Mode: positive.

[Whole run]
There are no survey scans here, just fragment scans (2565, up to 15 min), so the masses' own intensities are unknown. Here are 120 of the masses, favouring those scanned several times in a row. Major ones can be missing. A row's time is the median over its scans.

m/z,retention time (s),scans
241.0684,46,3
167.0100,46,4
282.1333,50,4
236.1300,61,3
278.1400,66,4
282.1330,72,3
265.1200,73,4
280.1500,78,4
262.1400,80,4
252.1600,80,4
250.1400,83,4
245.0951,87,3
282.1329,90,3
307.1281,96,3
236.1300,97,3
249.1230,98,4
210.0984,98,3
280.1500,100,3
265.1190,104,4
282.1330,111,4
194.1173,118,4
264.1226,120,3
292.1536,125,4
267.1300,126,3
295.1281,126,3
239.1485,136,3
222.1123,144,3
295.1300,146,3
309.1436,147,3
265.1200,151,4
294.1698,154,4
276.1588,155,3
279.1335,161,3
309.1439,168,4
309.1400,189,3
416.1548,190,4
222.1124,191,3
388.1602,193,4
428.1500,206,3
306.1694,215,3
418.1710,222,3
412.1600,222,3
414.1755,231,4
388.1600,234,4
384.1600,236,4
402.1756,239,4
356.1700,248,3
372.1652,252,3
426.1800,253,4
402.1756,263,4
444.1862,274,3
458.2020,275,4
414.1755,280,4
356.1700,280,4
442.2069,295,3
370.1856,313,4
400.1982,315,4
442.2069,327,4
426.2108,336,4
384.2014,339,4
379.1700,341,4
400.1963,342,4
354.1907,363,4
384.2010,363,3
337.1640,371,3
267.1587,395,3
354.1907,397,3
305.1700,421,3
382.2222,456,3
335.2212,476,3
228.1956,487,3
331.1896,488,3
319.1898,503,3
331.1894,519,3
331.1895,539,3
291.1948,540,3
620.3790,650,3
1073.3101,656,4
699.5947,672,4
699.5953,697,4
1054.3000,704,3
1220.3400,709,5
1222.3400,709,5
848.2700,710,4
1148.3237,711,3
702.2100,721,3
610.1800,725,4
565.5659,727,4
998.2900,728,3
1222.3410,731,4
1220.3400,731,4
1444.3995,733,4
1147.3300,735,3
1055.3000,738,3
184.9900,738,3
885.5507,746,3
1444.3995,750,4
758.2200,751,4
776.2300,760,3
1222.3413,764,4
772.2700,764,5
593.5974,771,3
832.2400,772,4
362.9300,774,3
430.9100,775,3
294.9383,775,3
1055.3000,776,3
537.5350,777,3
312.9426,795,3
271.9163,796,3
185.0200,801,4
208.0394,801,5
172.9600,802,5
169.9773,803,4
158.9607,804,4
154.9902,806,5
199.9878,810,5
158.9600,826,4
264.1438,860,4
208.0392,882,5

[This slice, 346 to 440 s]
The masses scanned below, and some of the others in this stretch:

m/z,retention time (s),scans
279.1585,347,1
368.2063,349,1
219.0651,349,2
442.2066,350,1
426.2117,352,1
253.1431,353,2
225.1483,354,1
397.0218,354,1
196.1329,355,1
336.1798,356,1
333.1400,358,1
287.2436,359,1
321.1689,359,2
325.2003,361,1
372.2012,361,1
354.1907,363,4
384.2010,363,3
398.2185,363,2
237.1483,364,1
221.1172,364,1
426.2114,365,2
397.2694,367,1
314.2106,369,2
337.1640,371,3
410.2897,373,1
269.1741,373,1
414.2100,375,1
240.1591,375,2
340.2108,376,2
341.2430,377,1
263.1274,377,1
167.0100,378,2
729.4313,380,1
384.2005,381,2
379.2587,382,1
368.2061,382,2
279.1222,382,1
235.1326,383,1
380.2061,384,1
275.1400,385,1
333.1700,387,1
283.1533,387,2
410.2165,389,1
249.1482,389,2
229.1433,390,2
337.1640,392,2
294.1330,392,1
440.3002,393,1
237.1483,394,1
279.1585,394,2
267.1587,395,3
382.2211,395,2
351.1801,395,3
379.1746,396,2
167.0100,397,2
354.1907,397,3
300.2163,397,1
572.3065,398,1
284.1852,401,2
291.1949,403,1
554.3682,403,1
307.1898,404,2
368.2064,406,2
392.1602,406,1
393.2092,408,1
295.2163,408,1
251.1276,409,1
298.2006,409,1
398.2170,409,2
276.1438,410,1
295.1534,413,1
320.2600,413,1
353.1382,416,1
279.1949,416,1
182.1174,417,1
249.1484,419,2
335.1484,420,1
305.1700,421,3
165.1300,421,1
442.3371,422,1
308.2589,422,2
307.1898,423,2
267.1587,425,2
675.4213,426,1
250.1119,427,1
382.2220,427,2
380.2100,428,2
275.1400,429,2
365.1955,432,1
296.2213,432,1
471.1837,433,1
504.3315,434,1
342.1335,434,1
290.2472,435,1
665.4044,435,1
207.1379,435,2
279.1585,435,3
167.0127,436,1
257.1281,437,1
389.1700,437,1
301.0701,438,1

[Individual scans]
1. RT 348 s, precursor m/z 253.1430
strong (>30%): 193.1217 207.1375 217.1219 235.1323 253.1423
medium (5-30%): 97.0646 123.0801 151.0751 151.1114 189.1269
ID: Ion C14H21O4+, likely [M+H]+ of C14H20O4; structure open.

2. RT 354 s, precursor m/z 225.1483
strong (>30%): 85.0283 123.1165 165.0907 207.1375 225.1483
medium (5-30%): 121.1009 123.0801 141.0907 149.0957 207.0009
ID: The ion is C13H21O3+.

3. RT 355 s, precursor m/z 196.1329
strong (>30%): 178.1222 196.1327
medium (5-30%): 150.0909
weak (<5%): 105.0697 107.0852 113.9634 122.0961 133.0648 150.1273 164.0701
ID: Fragments: 178.1222 C11H16NO+, 150.0909 C9H12NO+. The ion is C11H18NO2+.

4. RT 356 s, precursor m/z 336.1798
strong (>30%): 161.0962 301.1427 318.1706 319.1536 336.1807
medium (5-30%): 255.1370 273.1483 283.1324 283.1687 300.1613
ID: The ion is C18H26NO5+.

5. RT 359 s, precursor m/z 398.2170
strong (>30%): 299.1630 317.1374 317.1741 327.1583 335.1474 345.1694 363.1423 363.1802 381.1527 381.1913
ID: Ion C20H32NO7+, likely [M+NH4]+ of C20H28O7; structure open.

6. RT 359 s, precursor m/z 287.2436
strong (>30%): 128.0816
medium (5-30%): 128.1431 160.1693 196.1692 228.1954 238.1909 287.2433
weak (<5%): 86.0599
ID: Ion C14H31N4O2+, likely [M+H]+ of C14H30N4O2; structure open.

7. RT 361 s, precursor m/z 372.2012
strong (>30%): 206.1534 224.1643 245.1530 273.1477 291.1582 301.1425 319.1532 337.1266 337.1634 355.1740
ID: The ion is C18H30NO7+.

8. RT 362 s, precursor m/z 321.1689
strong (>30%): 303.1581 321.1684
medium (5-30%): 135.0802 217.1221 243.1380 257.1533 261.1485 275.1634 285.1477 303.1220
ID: Fragment formulas: 303.1581 C18H23O4+, 285.1477 C18H21O3+. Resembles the [M+H]+ spectrum of 14-Hydroxy-Parthenolide (C=C1C(=O)OC2C1CCC(CO)=CCCC1(C)OC21, m/z 265.1434); the precursor differs by +C3H4O. That gives C18H24O5 ([M+H]+). The formula is firmer than the structure.

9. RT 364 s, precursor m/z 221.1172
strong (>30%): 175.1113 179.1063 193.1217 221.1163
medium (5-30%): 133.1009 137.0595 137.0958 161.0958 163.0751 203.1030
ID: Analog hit: Eremofortin B | CC(C)=C1CC2(C)C(=CC1=O)C1OC1C(O)C2C | [M+H]+ | delta -28.0313 | -C2H4. Likely C13H16O3, observed as [M+H]+. Treat the relationship as a lead only.

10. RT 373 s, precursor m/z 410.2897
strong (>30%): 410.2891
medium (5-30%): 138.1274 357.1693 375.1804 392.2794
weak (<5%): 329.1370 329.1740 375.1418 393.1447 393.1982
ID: Mass differences fit H2O to 392.2794. Best ion formula, uncertain: C23H40NO5+. The call may need more than this one scan.

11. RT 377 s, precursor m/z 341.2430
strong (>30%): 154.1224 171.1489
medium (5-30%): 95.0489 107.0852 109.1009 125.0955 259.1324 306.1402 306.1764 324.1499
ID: Assigned product ions: 171.1489 C9H19N2O+, 154.1224 C9H16NO+, 107.0852 C8H11+, 95.0489 C6H7O+. Ion C18H33N2O4+, likely [M+H]+ of C18H32N2O4; structure open.

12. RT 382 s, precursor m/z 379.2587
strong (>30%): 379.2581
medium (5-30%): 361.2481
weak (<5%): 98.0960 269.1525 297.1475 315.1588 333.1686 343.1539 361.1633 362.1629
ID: Best ion formula, uncertain: C21H35N2O4+.

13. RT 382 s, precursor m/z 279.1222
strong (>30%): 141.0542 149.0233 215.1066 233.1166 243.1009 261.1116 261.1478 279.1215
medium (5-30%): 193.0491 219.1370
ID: The ion is C15H19O5+.

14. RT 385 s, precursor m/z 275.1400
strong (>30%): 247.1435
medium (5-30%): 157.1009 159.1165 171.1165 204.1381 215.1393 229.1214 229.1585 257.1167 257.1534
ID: By mass alone: 171.1165 C13H15+, 159.1165 C12H15+, 157.1009 C12H13+. Formula: undetermined. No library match.

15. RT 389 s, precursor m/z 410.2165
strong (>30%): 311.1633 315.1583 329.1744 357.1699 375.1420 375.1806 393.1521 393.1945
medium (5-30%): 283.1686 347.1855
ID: Peaks explained: 375.1806 C21H27O6+, 315.1583 C19H23O4+. Ion C21H32NO7+, likely [M+NH4]+ of C21H28O7; structure open.

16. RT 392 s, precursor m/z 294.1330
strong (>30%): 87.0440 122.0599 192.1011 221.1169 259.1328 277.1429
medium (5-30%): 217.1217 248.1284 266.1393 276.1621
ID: Mass differences fit CH2O2 to 248.1284. Best ion formula, uncertain: C15H20NO5+. This scan alone may not settle the call.

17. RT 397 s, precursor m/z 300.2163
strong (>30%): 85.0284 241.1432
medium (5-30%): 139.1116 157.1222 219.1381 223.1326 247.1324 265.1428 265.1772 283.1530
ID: The ion is C16H30NO4+. Class: Fatty Acyls.

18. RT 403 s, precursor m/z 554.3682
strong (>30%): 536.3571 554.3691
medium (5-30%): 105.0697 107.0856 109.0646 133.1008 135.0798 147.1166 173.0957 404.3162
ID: Best ion formula, uncertain: C30H52NO8+.

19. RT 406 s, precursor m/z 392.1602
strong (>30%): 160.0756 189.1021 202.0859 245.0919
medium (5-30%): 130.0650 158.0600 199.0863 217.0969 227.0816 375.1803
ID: Assigned ions: 245.0919 C13H13N2O3+, 202.0859 C12H12NO2+, 189.1021 C11H13N2O+, 160.0756 C10H10NO+. Ion C22H22N3O4+, likely [M+H]+ of C22H21N3O4; structure open.
Possible structures for C22H21N3O4 [M+H]+ (probability):
N#CCCOc1ccc(C2OC(c3c[nH]c4ccccc34)C(=O)NC2CO)cc1 (0.22)
none of these (0.78)

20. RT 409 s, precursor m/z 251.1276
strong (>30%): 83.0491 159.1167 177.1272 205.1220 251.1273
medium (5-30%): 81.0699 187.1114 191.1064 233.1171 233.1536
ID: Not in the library, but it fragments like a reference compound (CC(C(=O)O)=C1CCC2(C)CCC(=O)C(C)C2C1=O) offset by -14.0157 = -CH2. That gives C14H18O4 ([M+H]+). Treat the relationship as a lead only.

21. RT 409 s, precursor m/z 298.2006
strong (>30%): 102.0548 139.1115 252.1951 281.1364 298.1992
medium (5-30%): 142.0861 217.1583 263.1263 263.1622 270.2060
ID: The ion is C16H28NO4+.

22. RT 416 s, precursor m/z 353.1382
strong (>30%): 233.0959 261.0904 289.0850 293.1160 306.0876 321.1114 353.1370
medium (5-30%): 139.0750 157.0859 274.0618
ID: The ion is C21H21O5+.

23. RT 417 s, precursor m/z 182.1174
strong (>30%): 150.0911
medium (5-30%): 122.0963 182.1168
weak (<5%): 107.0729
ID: Ion C10H16NO2+, likely [M+H]+ of C10H15NO2; structure open.

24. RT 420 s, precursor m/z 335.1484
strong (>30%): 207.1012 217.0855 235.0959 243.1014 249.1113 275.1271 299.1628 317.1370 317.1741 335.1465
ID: The ion is C18H23O6+.

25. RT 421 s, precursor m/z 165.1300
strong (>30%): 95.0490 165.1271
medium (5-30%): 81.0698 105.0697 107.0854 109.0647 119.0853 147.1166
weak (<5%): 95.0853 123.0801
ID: Ion C11H17O+, likely [M+H]+ of C11H16O; structure open.

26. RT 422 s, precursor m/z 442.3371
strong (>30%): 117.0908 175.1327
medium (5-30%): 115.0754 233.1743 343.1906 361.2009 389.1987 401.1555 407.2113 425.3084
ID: Peaks explained: 233.1743 C12H25O4+, 175.1327 C9H19O3+, 117.0908 C6H13O2+, 115.0754 C6H11O2+. [M+NH4]+ of C21H44O8, probably PPG (7), CC(O)COC(C)COC(C)COC(C)COC(C)COC(C)COC(C)CO.
Possible structures for C21H44O8 [M+NH4]+ (probability):
PPG (7), CC(O)COC(C)COC(C)COC(C)COC(C)COC(C)COC(C)CO (0.71)
CC(O)COCC(C)OCC(C)OCC(C)OCC(C)OCC(C)OCC(C)O (0.04)
none of these (0.25)

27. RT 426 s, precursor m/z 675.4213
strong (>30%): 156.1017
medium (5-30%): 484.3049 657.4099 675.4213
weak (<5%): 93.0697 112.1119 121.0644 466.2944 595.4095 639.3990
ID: Mass differences fit H2O to 657.4099. Candidate ion formulas, none certain: C37H59N2O9+ 0.71. The first would be C37H58N2O9 as [M+H]+. If C37H59N2O9+: peaks explained: 657.4099 C37H57N2O8+, 639.3990 C37H55N2O7+, 484.3049 C29H42NO5+, 156.1017 C8H14NO2+. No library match.

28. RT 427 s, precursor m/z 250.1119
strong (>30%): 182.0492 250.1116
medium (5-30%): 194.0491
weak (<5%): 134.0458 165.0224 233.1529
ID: Mass differences fit C4H8 to 194.0491, C5H8 to 182.0492. Tentatively N-(3-methylbut-2-enyl)-2-methylsulfanyl-7H-purin-6-amine, CSc1nc(NCC=C(C)C)c2[nH]cnc2n1 (C11H15N5S, [M+H]+).
Possible structures for C11H15N5S [M+H]+ (probability):
N-(3-methylbut-2-enyl)-2-methylsulfanyl-7H-purin-6-amine, CSc1nc(NCC=C(C)C)c2[nH]cnc2n1 (0.61)
none of these (0.39)

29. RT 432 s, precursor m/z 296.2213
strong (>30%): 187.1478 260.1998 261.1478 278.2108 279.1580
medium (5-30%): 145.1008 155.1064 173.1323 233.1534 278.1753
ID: Mass differences fit H2O to 278.2108, 2 H2O to 260.1998. Best ion formula, uncertain: C17H30NO3+.

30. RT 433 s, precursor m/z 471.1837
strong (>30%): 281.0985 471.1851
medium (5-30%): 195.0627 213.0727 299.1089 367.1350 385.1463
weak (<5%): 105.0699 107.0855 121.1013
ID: [M+Na]+ of C20H32O11, probably CC(O)CC(=O)OC(C)CC(=O)OC(C)CC(=O)OC(C)CC(=O)OC(C)CC(=O)O. Class: Carboxylic acids and derivatives.
Possible structures for C20H32O11 [M+Na]+ (probability):
CC(O)CC(=O)OC(C)CC(=O)OC(C)CC(=O)OC(C)CC(=O)OC(C)CC(=O)O (0.75)
none of these (0.25)

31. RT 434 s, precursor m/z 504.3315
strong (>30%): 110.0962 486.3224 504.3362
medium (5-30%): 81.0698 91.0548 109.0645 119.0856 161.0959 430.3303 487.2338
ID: By mass alone: 119.0856 C9H11+, 110.0962 C7H12N+, 109.0645 C7H9O+, 81.0698 C6H9+. Formula: undetermined. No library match.

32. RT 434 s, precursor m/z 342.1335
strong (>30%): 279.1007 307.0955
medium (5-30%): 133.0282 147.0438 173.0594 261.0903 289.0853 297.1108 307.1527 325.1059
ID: The ion is C19H20NO5+.

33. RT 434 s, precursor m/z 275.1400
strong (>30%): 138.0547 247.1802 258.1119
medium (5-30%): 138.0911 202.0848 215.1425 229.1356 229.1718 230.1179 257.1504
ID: Mass differences fit CH3NO to 230.1179, CH2O2 to 229.1356. Fragments: 258.1119 C15H16NO3+, 230.1179 C14H16NO2+, 138.0911 C8H12NO+, 138.0547 C7H8NO2+. Ion C15H19N2O3+, likely [M+H]+ of C15H18N2O3; structure open.

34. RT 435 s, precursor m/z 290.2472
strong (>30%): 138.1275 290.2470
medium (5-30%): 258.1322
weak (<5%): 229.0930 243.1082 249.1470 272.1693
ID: The ion is C19H32NO+.

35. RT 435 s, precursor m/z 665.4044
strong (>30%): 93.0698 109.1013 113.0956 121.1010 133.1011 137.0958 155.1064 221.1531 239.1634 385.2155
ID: Best ion formula, uncertain: C40H57O8+.

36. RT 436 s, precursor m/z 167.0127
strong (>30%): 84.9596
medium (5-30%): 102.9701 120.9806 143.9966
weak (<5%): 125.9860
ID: Likely inorganic or metal-containing ion.

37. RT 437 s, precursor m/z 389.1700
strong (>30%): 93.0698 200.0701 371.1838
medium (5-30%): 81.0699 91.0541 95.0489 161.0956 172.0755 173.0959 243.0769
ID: By mass alone: 95.0489 C6H7O+, 93.0698 C7H9+, 91.0541 C7H7+, 81.0699 C6H9+. Formula: undetermined. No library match.

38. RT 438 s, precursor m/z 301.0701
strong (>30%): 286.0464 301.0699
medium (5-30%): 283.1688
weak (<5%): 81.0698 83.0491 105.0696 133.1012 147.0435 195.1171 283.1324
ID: Best ion formula, uncertain: C16H13O6+.

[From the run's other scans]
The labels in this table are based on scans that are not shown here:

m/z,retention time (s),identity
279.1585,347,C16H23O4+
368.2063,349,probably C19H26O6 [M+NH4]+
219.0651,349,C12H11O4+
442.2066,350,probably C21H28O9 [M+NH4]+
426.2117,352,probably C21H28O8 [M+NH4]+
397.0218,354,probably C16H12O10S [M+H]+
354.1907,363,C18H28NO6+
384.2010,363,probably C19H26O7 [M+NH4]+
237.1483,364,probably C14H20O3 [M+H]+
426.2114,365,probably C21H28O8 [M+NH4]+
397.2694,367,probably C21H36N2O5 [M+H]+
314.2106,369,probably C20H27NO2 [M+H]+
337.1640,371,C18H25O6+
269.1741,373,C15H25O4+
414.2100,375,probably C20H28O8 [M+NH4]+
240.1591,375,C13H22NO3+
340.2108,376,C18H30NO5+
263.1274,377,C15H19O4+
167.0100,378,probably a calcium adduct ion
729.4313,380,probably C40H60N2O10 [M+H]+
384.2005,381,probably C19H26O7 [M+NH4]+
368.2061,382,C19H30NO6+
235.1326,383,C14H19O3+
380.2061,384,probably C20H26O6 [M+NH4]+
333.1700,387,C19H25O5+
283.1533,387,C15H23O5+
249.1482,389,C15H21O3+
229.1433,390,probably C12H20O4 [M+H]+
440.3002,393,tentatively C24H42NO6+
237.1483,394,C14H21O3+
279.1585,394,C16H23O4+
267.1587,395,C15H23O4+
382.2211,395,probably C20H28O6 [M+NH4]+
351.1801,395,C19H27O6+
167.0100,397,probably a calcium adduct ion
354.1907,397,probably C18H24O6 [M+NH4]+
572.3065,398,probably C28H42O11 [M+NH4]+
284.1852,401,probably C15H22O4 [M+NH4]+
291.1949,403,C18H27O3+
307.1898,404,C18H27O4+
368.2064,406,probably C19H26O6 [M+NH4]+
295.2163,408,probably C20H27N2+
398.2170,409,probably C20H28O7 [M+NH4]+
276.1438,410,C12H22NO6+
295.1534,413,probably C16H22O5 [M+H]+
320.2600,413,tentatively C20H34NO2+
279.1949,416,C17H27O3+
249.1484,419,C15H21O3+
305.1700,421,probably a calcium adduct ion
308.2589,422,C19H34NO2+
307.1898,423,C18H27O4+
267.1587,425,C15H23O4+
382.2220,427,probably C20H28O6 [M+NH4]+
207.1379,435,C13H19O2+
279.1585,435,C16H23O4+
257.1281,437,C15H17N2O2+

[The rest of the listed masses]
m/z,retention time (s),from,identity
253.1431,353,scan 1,probably C14H20O4 [M+H]+
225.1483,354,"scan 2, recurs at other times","C13H21O3+ (perhaps background, or a peak's tail)"
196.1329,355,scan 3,C11H18NO2+
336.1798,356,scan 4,C18H26NO5+
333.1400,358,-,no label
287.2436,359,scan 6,probably C14H30N4O2 [M+H]+
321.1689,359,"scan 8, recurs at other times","probably C18H24O5 [M+H]+ (perhaps background, or a peak's tail)"
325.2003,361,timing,probably [M+K]+ of the molecule that gives 287.2436 (C14H30N4O2)
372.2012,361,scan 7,C18H30NO7+
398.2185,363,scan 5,probably C20H28O7 [M+NH4]+
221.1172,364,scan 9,probably C13H16O3 [M+H]+
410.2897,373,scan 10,tentatively C23H40NO5+
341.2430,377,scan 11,probably C18H32N2O4 [M+H]+
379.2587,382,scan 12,tentatively C21H35N2O4+
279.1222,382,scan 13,C15H19O5+
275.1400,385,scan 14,no label
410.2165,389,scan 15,probably C21H28O7 [M+NH4]+
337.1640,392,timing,probably [M+H]+ of the molecule that gives 354.1907 (C18H24O6)
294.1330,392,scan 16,tentatively C15H20NO5+
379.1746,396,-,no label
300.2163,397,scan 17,C16H30NO4+
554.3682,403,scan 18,tentatively C30H52NO8+
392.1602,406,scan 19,probably C22H21N3O4 [M+H]+
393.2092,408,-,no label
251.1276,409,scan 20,probably C14H18O4 [M+H]+
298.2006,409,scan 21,C16H28NO4+
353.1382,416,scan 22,C21H21O5+
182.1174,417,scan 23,probably C10H15NO2 [M+H]+
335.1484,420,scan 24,C18H23O6+
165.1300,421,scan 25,probably C11H16O [M+H]+
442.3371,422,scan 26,"likely PPG (7), C21H44O8 [M+NH4]+, usually a lab contaminant"
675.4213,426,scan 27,no label
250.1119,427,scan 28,"tentatively N-(3-methylbut-2-enyl)-2-methylsulfanyl-7H-purin-6-amine, C11H15N5S [M+H]+"
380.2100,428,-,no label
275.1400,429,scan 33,probably C15H18N2O3 [M+H]+
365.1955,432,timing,probably [M+H]+ of the molecule that gives 382.2220 (C20H28O6)
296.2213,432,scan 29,tentatively C17H30NO3+
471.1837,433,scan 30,"likely CC(O)CC(=O)OC(C)CC(=O)OC(C)CC(=O)OC(C)CC(=O)OC(C)CC(=O)O, C20H32O11 [M+Na]+"
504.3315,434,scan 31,no label
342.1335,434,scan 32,C19H20NO5+
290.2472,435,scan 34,C19H32NO+
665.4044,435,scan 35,tentatively C40H57O8+
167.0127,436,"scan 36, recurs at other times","probably an inorganic or metal-containing ion (perhaps background, or a peak's tail)"
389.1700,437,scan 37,no label
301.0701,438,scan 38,tentatively C16H13O6+

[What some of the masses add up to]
- At 359 s, 2 masses probably come from one molecule, C14H30N4O2: 287.2436 [M+H]+ and 325.2003 [M+K]+.
- At 397 s, 2 masses probably come from one molecule, C18H24O6: 354.1907 [M+NH4]+ and 337.1640 [M+H]+.
- At 427 s, 2 masses probably come from one molecule, C20H28O6: 382.2220 [M+NH4]+ and 365.1955 [M+H]+.